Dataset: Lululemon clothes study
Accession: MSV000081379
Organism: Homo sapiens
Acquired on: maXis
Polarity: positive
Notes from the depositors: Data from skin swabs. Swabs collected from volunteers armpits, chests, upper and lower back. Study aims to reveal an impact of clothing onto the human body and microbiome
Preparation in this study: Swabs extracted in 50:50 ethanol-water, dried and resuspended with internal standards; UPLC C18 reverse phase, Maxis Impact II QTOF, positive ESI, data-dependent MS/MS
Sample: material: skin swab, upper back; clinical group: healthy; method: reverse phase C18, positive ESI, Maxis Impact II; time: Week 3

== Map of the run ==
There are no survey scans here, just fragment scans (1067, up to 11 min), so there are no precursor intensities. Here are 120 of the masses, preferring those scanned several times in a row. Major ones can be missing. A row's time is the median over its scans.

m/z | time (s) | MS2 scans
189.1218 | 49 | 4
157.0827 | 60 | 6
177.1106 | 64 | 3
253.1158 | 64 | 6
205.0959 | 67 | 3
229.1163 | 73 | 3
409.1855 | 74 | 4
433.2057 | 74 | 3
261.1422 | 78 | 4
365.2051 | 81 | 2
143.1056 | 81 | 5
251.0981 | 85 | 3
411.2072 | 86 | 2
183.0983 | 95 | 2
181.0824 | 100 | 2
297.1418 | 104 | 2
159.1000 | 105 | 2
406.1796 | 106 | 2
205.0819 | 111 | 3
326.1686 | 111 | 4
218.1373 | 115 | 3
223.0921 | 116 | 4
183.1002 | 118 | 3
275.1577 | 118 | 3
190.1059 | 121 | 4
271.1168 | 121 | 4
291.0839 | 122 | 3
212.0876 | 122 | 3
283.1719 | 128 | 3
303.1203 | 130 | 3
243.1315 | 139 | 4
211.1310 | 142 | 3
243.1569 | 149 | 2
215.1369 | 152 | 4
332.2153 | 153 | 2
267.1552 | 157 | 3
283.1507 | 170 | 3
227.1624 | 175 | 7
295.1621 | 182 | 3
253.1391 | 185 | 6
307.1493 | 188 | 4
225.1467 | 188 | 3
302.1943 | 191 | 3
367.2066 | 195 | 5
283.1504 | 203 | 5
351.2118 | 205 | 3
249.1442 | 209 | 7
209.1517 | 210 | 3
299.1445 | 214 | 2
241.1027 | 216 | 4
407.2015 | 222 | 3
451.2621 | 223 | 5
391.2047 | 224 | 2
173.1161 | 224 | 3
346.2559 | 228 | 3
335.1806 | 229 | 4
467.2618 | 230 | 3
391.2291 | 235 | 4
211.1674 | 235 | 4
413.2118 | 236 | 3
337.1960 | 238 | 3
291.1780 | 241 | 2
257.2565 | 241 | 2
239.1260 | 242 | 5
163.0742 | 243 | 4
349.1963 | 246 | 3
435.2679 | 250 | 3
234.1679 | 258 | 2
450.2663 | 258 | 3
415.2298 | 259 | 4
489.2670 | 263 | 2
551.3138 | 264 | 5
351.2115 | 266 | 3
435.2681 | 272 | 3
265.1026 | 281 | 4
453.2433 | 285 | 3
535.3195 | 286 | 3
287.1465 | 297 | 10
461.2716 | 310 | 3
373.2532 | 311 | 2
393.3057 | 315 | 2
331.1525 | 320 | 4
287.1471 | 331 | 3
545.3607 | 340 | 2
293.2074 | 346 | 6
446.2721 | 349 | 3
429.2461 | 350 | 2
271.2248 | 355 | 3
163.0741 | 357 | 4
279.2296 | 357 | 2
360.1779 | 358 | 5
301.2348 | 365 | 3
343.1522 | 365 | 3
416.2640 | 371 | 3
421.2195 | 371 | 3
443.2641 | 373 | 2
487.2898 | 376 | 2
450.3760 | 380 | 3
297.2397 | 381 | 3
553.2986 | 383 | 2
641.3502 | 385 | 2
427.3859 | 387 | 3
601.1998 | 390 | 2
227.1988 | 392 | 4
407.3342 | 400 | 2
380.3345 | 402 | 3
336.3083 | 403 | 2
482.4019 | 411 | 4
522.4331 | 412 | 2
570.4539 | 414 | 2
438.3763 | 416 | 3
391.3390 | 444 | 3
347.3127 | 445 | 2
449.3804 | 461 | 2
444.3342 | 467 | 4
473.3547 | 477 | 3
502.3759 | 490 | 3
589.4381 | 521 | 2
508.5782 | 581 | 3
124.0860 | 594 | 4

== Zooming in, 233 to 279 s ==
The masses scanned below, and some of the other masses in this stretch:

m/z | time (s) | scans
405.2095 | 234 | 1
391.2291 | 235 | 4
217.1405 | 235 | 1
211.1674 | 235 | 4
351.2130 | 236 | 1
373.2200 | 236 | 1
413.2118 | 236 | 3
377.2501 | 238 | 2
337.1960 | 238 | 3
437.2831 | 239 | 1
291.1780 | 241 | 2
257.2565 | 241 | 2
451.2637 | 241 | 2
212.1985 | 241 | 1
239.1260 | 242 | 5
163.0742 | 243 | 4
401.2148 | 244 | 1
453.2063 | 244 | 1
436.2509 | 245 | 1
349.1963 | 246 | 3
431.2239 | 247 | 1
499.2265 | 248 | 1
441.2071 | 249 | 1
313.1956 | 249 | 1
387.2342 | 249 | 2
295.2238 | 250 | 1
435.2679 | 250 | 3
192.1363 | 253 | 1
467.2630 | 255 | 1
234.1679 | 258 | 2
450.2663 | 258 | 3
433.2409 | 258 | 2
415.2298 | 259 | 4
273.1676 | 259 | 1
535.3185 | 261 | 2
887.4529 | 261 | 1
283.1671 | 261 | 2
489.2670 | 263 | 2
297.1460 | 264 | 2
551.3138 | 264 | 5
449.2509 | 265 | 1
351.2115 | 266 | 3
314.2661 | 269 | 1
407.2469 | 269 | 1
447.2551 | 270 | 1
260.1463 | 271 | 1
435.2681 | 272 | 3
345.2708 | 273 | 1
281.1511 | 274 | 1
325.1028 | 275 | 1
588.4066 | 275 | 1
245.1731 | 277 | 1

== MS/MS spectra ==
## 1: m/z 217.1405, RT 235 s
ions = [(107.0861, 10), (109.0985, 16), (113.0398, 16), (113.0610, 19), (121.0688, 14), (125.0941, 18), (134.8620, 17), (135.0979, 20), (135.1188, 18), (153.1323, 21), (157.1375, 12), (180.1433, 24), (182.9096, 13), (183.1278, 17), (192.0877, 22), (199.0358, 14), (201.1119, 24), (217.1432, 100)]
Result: Ion formula probably C11H21O4+. A better scan would help confirm this.

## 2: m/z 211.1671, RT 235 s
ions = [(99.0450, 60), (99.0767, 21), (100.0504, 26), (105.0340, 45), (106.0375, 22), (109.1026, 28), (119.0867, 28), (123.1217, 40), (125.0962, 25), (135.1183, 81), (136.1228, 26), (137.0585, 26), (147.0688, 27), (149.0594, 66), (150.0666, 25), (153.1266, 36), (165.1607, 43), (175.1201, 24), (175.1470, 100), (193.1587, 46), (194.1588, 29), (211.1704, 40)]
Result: Ion formula probably C13H23O2+.

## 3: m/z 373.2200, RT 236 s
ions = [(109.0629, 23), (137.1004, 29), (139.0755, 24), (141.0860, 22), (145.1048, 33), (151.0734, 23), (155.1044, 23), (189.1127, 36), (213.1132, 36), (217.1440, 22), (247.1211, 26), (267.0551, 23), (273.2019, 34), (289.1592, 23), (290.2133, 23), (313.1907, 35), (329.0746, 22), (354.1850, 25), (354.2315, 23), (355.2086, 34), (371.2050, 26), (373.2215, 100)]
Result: Ion formula probably C19H33O7+. This ion alone may not settle the call. Some main peaks are unassigned, so the spectrum may be mixed.

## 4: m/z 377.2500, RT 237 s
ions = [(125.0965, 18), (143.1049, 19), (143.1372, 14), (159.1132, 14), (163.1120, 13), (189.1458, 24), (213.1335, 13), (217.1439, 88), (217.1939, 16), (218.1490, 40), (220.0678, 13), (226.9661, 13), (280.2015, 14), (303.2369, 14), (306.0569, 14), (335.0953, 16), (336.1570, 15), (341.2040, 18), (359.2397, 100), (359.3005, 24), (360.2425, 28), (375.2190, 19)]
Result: Ion formula probably C19H37O7+. A better scan would help confirm this. Some main peaks are unassigned, so the spectrum may be mixed.

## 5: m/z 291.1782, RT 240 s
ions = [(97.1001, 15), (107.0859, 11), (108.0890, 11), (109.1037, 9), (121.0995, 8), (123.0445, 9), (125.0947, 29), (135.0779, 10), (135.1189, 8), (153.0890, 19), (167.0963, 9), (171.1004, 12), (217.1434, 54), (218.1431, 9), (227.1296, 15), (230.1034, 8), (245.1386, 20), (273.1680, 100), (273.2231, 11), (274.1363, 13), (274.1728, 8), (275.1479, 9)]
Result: Likely formula C14H26O6 ([M+H]+, ion C14H27O6+). A better scan would help confirm this.
Assigned peaks: m/z 97.1001 C7H13+ | m/z 107.0859 C8H11+ | m/z 121.0995 C9H13+ | m/z 123.0445 C7H7O2+ | m/z 125.0947 C8H13O+ | m/z 171.1004 C9H15O3+ | m/z 217.1434 C11H21O4+ (C3H6O2 lost) | m/z 227.1296 C12H19O4+ | m/z 245.1386 C12H21O5+ (C2H6O lost) | m/z 273.1680 C14H25O5+ (H2O lost) | m/z 275.1479 C13H23O6+ (CH4 lost)
Chance of each structure for C14H26O6 [M+H]+: 9-O-(2,3-dihydroxypropyl) 1-O-ethyl nonanedioate, CCOC(=O)CCCCCCCC(=O)OCC(O)CO (in silico), p=11% | diethyl 2,3-dihydroxy-2,3-di(propan-2-yl)butanedioate, CCOC(=O)C(O)(C(C)C)C(O)(C(=O)OCC)C(C)C, p=4% | not listed, p=85%

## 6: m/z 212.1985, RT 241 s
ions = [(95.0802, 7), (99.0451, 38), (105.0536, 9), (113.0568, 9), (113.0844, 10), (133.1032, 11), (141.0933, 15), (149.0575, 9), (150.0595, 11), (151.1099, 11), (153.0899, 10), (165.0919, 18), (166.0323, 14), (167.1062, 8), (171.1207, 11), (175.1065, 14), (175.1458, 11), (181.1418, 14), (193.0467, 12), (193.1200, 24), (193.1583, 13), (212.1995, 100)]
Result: Ion formula probably C13H26NO+. A better scan would help confirm this. Some main peaks are unassigned, so the spectrum may be mixed.

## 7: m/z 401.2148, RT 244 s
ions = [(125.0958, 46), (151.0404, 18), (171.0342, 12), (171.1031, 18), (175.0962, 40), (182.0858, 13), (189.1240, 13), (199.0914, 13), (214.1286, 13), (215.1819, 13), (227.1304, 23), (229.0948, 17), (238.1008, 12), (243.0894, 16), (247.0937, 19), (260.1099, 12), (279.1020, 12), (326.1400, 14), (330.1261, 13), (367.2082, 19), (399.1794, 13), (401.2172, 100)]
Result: Ion formula probably C20H33O8+. This ion alone may not settle the call.

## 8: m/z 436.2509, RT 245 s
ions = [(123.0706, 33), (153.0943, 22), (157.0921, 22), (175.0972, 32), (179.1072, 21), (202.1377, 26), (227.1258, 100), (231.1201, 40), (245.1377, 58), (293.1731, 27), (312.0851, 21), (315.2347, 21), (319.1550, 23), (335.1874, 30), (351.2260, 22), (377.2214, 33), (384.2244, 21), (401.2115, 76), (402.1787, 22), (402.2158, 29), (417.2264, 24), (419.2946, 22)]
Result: The ion is C20H38NO9+. A better scan would help confirm this.
Assigned peaks: m/z 175.0972 C8H15O4+ | m/z 179.1072 C11H15O2+ | m/z 227.1258 C12H19O4+ | m/z 231.1201 C11H19O5+ | m/z 245.1377 C12H21O5+ | m/z 293.1731 C17H25O4+ | m/z 319.1550 C18H23O5+ | m/z 335.1874 C19H27O5+ | m/z 377.2214 C18H33O8+ (C2H5NO lost) | m/z 384.2244 C16H34NO9+ (C4H4 lost)

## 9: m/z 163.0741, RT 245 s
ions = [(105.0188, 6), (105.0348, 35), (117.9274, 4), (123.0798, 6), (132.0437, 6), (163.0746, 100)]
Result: Ion formula probably C10H11O2+.
Assigned peaks: m/z 105.0348 C7H5O+ (C3H6O lost) | m/z 163.0746 C10H11O2+ precursor
Chance of each structure for C10H10O2 [M+H]+: Allyl benzoate, C=CCOC(=O)c1ccccc1, p=34% | not listed, p=66%

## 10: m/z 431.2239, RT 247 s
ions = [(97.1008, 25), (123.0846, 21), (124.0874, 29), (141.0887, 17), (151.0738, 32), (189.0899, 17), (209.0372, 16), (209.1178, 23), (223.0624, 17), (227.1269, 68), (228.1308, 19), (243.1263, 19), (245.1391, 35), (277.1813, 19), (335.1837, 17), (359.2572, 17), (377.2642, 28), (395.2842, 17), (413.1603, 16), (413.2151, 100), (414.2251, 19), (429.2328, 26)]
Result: Losses from the precursor: H2O to 413.2151. Low-mass fragments fit 97.1008 C7H13+. Tentative formulas, best first: C23H29F2N4O2+, score 0.11. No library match.

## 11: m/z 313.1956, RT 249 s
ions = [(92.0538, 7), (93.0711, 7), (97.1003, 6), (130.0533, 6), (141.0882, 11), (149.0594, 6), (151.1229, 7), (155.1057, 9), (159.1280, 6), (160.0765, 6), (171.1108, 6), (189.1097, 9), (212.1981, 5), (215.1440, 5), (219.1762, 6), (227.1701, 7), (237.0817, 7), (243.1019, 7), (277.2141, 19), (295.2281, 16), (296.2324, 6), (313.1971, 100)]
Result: Ion formula probably C15H30NaO5+. This ion alone may not settle the call.

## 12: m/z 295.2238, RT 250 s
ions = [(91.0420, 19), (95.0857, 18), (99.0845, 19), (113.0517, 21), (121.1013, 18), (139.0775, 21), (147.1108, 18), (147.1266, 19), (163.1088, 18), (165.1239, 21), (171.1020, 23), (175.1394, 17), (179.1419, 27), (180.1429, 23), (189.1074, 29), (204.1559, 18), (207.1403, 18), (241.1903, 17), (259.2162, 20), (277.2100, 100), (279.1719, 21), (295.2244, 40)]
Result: Ion formula probably C18H31O3+. A better scan would help confirm this.

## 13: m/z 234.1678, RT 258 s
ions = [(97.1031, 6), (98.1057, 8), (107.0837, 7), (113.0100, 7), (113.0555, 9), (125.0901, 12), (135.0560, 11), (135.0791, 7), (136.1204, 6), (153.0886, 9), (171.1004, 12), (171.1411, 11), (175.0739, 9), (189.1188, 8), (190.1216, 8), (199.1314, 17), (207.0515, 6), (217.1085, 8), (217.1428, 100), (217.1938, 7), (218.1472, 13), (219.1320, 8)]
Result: [M+NH4]+ of C11H20O4; best candidate, uncertain: azelaic acid monoethyl ester, CCOC(=O)CCCCCCCC(=O)O. A better scan would help confirm this.
Assigned peaks: m/z 97.1031 C7H13+ | m/z 107.0837 C8H11+ | m/z 135.0791 C9H11O+ | m/z 171.1004 C9H15O3+ | m/z 199.1314 C11H19O3+ (H2O + NH3 lost) | m/z 217.1428 C11H21O4+ (NH3 lost)
Chance of each structure for C11H20O4 [M+NH4]+: azelaic acid monoethyl ester, CCOC(=O)CCCCCCCC(=O)O, p=62% | not listed, p=38%

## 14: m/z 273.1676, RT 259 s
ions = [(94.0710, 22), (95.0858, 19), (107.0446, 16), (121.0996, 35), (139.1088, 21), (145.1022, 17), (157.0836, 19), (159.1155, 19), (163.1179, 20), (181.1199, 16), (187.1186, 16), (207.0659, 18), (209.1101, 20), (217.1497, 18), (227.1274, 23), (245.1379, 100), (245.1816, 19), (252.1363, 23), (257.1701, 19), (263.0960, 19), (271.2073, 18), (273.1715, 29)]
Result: Losses from the precursor: C2H4 to 245.1379, C2H6O to 227.1274. Tentative formulas, best first: C14H25O5+, score 0.13. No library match.

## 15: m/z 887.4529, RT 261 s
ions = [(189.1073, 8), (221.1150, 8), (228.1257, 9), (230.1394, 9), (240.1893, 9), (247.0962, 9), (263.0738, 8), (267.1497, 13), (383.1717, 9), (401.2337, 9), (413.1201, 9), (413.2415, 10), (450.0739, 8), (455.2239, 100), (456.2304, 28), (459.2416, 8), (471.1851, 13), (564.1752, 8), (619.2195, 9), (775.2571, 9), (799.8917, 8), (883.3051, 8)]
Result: Ion formula probably C42H72NaO18+.

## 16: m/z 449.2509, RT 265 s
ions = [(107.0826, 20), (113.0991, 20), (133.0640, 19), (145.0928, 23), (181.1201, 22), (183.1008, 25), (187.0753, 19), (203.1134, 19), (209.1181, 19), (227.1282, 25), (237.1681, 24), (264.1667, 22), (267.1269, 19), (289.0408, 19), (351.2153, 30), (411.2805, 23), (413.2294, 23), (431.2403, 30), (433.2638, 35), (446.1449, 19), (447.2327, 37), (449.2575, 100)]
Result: Ion formula probably C25H37O7+. A better scan would help confirm this. Some main peaks are unassigned, so the spectrum may be mixed.

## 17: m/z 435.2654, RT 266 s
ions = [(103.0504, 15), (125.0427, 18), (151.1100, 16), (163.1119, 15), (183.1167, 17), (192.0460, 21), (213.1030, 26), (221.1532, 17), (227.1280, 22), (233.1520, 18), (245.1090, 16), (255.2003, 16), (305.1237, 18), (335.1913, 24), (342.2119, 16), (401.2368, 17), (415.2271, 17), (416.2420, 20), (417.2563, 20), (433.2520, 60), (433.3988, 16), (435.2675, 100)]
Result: Losses from the precursor: H2O to 417.2563, C6H12O6 to 255.2003. Tentative formulas, best first: C27H35N2O3+, score 0.49; C24H39N2O3S+, score 0.28; C20H39N2O8+, score 0.08. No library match.

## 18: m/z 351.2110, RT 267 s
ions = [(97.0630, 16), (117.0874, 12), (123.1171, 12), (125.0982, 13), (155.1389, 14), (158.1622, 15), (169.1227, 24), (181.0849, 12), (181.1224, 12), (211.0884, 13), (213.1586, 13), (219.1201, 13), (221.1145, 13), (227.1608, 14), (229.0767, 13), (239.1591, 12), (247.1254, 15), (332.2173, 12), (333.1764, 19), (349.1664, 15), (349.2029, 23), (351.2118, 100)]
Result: Ion formula probably C18H32NaO5+. This ion alone may not settle the call.

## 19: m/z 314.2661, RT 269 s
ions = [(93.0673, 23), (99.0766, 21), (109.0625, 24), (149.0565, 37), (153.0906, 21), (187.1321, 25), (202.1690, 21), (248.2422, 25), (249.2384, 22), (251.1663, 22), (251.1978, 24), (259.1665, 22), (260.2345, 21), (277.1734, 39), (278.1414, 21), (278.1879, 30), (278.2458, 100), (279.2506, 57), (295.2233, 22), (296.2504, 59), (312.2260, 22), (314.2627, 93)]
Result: Losses from the precursor: 2 H2O to 278.2458, 3 H2O to 260.2345. No confident formula. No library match.

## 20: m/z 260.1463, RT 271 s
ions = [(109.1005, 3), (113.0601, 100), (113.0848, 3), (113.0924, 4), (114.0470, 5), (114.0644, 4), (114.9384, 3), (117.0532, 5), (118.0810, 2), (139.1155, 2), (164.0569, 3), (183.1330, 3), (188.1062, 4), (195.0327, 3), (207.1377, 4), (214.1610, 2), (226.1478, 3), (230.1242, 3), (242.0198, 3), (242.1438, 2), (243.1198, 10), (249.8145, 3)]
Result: Ion formula probably C12H22NO5+. A better scan would help confirm this.
Assigned peaks: m/z 113.0601 C6H9O2+ | m/z 117.0532 C5H9O3+

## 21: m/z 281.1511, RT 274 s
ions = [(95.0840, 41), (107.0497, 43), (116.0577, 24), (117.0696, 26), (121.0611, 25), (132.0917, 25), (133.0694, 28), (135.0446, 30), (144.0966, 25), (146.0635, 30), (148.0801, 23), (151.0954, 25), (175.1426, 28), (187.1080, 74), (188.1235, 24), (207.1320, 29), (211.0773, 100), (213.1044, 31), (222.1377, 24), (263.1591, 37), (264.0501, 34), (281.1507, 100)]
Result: Ion formula probably C19H21O2+. A better scan would help confirm this. Some main peaks are unassigned, so the spectrum may be mixed.

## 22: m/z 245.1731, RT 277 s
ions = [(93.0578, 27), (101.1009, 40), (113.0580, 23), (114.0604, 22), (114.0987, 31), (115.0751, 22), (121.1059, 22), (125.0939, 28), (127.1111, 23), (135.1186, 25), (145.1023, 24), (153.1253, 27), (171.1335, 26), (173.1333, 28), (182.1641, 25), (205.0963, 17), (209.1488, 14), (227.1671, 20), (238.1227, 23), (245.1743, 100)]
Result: Ion formula probably C13H25O4+. A better scan would help confirm this. Some main peaks are unassigned, so the spectrum may be mixed.

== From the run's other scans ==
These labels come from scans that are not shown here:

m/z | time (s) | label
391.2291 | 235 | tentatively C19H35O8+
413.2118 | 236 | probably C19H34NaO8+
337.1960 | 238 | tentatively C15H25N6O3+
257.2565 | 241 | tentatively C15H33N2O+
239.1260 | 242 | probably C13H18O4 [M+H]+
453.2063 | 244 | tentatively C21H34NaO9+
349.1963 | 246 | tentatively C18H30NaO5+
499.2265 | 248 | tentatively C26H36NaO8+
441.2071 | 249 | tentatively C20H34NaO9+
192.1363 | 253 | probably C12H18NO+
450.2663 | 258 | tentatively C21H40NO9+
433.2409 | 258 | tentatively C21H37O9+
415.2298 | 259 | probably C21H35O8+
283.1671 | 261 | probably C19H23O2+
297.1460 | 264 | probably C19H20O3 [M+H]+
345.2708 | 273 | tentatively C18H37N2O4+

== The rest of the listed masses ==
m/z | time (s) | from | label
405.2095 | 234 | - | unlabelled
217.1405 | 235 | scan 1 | tentatively C11H21O4+
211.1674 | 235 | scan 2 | tentatively C13H23O2+
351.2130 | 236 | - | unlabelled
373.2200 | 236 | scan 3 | tentatively C19H33O7+ (the spectrum may be mixed)
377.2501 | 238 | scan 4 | tentatively C19H37O7+ (the spectrum may be mixed)
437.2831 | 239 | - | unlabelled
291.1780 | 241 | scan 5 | probably C14H26O6 [M+H]+
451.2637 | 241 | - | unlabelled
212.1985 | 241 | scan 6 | tentatively C13H26NO+ (the spectrum may be mixed)
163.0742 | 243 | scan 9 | tentatively C10H11O2+
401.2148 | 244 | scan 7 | tentatively C20H33O8+
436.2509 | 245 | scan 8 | probably C20H38NO9+
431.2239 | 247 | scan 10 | unlabelled
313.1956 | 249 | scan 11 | tentatively C15H30NaO5+
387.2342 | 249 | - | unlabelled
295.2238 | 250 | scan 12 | tentatively C18H31O3+
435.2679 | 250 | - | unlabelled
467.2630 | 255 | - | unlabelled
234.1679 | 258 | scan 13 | tentatively azelaic acid monoethyl ester, C11H20O4 [M+NH4]+
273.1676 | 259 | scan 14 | unlabelled
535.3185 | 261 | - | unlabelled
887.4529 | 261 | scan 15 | tentatively C42H72NaO18+
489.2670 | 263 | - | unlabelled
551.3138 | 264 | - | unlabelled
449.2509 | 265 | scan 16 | tentatively C25H37O7+ (the spectrum may be mixed)
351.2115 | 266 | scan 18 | tentatively C18H32NaO5+
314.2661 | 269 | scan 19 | unlabelled
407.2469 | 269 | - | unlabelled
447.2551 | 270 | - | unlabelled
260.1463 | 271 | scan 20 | tentatively C12H22NO5+
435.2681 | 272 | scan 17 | unlabelled
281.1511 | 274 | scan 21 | tentatively C19H21O2+ (the spectrum may be mixed)
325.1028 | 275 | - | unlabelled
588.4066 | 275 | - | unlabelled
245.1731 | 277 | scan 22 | tentatively C13H25O4+ (the spectrum may be mixed)